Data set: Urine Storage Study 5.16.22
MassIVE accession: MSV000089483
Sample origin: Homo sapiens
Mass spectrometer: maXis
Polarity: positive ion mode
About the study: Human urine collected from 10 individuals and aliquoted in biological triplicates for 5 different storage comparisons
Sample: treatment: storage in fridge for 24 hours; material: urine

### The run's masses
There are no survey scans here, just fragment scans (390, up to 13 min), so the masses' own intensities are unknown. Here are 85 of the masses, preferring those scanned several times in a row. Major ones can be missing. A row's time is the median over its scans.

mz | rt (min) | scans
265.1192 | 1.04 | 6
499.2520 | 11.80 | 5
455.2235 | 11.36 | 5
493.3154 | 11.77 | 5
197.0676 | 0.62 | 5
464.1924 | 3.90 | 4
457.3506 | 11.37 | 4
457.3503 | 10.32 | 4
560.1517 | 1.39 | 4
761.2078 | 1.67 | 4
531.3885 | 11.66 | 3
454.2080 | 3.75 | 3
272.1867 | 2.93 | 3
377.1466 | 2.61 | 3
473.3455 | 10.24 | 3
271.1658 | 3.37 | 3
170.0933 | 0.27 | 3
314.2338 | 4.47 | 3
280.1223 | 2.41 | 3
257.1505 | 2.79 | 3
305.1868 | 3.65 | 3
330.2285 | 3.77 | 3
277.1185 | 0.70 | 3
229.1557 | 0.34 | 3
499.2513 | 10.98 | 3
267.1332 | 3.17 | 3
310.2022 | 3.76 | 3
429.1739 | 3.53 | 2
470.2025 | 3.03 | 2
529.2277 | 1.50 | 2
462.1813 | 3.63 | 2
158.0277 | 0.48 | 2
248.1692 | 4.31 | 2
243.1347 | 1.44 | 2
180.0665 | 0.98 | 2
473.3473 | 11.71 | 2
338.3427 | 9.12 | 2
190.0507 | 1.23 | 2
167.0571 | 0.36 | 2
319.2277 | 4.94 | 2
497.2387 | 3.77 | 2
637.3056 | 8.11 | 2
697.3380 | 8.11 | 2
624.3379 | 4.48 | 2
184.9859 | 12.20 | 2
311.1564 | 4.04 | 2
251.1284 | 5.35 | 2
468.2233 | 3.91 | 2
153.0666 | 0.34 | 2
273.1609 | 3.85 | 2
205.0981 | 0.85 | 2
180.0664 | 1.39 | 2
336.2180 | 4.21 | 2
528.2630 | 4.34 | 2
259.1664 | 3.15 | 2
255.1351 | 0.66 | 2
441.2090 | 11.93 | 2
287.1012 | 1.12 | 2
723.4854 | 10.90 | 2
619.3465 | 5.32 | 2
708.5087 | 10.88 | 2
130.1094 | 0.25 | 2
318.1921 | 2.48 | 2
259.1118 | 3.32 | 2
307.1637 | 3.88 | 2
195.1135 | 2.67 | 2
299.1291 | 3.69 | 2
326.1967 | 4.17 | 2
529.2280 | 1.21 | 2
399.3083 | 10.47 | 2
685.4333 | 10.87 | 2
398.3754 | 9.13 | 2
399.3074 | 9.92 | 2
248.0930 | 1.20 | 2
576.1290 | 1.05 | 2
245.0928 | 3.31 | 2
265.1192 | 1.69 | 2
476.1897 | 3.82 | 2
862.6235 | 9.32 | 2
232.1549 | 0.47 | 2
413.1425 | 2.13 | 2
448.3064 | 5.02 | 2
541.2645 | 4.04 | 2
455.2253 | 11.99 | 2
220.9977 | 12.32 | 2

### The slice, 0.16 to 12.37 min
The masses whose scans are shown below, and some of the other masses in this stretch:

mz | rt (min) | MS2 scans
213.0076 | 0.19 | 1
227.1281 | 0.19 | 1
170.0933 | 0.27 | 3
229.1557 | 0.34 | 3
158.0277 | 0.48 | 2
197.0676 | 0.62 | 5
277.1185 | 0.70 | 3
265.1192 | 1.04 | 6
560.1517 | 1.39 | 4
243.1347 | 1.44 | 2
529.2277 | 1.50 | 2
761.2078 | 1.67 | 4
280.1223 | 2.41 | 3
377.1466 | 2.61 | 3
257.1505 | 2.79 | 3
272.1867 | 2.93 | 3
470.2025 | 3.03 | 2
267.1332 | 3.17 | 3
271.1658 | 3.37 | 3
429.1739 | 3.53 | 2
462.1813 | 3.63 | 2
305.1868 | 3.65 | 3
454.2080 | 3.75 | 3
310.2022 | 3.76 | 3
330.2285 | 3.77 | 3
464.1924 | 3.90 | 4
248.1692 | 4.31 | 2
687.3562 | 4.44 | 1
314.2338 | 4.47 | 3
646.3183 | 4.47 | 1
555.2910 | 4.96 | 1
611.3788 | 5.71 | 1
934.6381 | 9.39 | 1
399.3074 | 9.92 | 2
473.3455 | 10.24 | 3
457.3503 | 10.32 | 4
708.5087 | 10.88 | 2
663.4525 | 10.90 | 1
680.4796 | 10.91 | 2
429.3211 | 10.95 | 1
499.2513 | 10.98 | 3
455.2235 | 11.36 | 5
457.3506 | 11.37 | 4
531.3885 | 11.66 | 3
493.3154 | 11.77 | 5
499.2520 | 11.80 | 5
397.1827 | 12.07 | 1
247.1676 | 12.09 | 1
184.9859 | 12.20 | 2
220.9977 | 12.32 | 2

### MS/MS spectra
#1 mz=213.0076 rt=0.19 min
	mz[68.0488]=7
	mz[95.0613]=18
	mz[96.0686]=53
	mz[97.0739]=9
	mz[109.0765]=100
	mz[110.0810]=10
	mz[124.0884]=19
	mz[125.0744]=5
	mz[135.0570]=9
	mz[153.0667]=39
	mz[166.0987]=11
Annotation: Unassigned.

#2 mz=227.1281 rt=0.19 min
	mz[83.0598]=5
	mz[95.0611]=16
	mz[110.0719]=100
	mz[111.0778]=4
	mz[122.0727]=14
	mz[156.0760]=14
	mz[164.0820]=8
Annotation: Small ions: 110.0719 C5H8N3+, 95.0611 C5H7N2+.

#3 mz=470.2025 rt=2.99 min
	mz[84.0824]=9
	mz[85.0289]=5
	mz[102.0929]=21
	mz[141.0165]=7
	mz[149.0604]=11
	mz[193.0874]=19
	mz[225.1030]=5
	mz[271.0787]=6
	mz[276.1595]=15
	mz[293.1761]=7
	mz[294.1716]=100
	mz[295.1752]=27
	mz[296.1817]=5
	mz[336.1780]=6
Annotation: Best ion formula, uncertain: C22H32NO10+.
Peak assignments:
85.0289: C4H5O2+
149.0604: C9H9O2+
193.0874: C11H13O3+
276.1595: C16H22NO3+
293.1761: C17H25O4+
294.1716: C16H24NO4+

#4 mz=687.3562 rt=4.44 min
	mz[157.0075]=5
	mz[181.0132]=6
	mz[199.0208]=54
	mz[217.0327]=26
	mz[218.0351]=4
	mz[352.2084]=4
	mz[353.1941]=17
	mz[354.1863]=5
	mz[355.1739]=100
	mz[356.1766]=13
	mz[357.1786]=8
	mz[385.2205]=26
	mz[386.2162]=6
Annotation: Best ion formula, uncertain: C32H56NaO14+. Likely class: Organooxygen compounds.
Peak assignments:
181.0132: C8H5O5+
217.0327: C6H10NaO7+
353.1941: C17H30NaO6+
355.1739: C16H28NaO7+
385.2205: C18H34NaO7+

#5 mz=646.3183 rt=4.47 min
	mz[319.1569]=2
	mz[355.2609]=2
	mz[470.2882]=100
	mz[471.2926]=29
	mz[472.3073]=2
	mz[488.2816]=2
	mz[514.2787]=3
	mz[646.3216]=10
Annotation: Best ion formula, uncertain: C32H49NNaO11+. This ion alone may not settle the call.
Peak assignments:
470.2882: C26H41NNaO5+
646.3216: precursor

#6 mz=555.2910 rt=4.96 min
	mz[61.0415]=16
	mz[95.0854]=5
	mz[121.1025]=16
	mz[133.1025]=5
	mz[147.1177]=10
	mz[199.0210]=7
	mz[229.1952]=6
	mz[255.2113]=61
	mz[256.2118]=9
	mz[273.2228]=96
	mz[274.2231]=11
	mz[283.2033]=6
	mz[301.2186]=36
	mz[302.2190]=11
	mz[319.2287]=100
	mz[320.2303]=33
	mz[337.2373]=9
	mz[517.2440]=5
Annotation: Small ions: 147.1177 C11H15+, 133.1025 C10H13+, 121.1025 C9H13+.

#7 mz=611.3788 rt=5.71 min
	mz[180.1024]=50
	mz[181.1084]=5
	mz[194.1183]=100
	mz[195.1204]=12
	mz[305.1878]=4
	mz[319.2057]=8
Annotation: Unknown.

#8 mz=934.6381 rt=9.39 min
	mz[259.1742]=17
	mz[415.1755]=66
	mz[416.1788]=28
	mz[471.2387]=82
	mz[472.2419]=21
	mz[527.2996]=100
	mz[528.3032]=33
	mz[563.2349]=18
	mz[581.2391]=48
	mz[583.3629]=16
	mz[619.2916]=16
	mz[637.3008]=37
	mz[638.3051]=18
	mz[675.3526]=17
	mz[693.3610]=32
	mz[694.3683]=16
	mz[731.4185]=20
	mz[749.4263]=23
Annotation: Best ion formula, uncertain: C56H88NO10+. This scan alone may not settle the call.

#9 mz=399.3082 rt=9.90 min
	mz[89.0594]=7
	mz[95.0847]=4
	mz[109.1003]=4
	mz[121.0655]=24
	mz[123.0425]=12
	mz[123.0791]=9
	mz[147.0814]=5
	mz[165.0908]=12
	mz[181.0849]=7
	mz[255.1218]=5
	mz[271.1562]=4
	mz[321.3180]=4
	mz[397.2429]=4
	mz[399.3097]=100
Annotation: Small ions: 121.0655 C8H9O+, 89.0594 C4H9O2+.

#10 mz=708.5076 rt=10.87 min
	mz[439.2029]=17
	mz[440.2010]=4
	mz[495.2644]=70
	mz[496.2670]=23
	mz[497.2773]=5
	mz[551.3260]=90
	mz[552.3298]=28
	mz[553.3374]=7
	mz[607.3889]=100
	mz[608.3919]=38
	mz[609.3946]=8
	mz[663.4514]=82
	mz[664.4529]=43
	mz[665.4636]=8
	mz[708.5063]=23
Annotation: Losses from the precursor: C2H7N to 663.4514. Ranked ion formulas (unconfirmed): C40H70NO9+, score 0.66. The first would be C40H69NO9 as [M+H]+. Under C40H70NO9+: assigned ions: 665.4636 C38H65O9+, 663.4514 C38H63O9+, 607.3889 C34H55O9+, 553.3374 C30H49O9+, 551.3260 C30H47O9+, 497.2773 C26H41O9+.

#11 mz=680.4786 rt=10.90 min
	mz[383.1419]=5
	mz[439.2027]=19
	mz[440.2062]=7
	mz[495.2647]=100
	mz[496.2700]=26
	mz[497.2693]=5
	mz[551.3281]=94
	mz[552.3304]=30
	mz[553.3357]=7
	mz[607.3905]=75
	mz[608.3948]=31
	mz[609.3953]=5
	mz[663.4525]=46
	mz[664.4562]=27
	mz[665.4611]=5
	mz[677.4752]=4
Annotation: Best ion formula, uncertain: C42H67NO4P+. This scan alone may not settle the call.

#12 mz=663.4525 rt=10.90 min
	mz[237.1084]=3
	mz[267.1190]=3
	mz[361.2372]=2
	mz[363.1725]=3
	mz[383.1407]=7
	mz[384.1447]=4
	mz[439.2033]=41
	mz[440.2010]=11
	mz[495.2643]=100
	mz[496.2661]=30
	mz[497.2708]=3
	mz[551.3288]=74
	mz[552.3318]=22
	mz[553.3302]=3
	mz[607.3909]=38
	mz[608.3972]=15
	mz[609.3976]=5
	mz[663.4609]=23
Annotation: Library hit: Tris(2,4-di-tert-butylphenyl)phosphate; C42H63O4P; [M+H]+; CC(C)(C)c1ccc(OP(=O)(Oc2ccc(C(C)(C)C)cc2C(C)(C)C)Oc2ccc(C(C)(C)C)cc2C(C)(C)C)c(C(C)(C)C)c1. Regioisomers cannot be ruled out by MS2.
Peak assignments:
383.1407: C22H24O4P+
439.2033: C26H32O4P+
551.3288: C34H48O4P+
607.3909: C38H56O4P+ (loss of C4H8)
663.4609: precursor

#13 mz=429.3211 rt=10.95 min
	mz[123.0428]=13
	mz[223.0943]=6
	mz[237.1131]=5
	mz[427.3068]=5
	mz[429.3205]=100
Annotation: Best ion formula, uncertain: C24H45O6+. This scan alone may not settle the call.

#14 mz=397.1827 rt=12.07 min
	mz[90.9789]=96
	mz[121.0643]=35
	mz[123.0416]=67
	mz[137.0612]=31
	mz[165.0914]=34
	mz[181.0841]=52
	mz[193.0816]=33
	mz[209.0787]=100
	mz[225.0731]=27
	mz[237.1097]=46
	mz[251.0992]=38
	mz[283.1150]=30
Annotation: Best ion formula, uncertain: C18H30NaO8+. This scan alone may not settle the call.
Peak assignments:
90.9789: C3NaO2+
123.0416: C5H8NaO2+
137.0612: C8H9O2+
165.0914: C10H13O2+
181.0841: C8H14NaO3+
209.0787: C9H14NaO4+
237.1097: C11H18NaO4+

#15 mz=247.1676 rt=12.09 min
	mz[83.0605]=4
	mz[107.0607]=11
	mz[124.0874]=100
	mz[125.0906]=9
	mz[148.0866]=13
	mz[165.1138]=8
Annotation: Best ion formula, uncertain: C12H19N6+.
Peak assignments:
83.0605: C4H7N2+
107.0607: C6H7N2+
124.0874: C6H10N3+
165.1138: C8H13N4+ (loss of C4H6N2)

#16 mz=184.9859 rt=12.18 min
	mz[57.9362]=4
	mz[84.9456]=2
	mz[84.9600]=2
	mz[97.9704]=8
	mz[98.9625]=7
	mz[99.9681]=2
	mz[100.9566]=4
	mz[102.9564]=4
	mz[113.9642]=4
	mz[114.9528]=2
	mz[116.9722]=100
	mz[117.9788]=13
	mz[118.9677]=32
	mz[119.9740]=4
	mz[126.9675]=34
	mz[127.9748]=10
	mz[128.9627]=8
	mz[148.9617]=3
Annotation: Reads as inorganic or metal-containing ion.

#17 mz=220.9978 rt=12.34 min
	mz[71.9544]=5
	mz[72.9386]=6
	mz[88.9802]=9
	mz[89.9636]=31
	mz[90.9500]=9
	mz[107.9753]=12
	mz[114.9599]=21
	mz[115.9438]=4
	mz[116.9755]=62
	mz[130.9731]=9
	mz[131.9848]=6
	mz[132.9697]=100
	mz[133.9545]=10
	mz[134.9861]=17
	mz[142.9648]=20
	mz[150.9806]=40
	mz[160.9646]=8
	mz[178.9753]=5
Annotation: Reads as inorganic or metal-containing ion.

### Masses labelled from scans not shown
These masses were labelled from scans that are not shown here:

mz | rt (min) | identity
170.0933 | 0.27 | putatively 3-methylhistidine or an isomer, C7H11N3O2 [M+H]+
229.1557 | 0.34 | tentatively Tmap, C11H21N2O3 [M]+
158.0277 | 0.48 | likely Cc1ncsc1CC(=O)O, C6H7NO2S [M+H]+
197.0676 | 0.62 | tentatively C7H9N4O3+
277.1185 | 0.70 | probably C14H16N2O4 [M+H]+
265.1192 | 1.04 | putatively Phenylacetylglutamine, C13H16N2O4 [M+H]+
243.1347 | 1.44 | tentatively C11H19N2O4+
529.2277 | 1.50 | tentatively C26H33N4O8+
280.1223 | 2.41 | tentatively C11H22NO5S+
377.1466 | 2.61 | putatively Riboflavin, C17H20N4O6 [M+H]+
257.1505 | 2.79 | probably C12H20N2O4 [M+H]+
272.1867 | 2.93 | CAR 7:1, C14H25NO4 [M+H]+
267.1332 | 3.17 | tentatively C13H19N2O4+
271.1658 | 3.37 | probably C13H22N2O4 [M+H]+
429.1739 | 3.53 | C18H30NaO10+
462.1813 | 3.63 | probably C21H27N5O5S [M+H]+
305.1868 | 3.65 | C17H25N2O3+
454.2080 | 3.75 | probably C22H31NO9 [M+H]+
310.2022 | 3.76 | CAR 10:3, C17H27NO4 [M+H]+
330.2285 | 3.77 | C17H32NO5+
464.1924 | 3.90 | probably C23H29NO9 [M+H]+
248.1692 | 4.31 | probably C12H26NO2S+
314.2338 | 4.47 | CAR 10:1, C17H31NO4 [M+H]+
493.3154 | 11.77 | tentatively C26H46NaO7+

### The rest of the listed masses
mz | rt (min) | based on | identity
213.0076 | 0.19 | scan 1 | not assigned
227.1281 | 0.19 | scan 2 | not assigned
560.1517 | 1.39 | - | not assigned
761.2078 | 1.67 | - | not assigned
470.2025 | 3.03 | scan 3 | tentatively C22H32NO10+
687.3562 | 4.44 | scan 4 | tentatively C32H56NaO14+
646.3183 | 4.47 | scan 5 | tentatively C32H49NNaO11+
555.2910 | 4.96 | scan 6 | not assigned
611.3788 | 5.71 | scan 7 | not assigned
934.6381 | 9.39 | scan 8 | tentatively C56H88NO10+
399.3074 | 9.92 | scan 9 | not assigned
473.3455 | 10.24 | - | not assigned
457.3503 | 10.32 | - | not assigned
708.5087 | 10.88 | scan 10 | not assigned
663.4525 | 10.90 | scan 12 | putatively Tris(2,4-di-tert-butylphenyl)phosphate, C42H63O4P [M+H]+, usually a lab contaminant
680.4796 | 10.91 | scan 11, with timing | probably [M+NH4]+ of the molecule that gives 663.4525 (putatively Tris(2,4-di-tert-butylphenyl)phosphate), usually a lab contaminant
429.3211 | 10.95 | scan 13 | tentatively C24H45O6+
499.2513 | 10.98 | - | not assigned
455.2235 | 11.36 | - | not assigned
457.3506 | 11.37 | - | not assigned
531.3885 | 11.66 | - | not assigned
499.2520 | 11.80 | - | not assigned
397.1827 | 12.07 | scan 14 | tentatively C18H30NaO8+
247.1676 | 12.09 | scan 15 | tentatively C12H19N6+
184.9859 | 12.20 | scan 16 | probably an inorganic or metal-containing ion
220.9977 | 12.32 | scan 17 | probably an inorganic or metal-containing ion

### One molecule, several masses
- At 10.90 min, 2 masses probably come from one molecule, putatively Tris(2,4-di-tert-butylphenyl)phosphate (C42H63O4P), usually a lab contaminant: 663.4525 [M+H]+ and 680.4796 [M+NH4]+.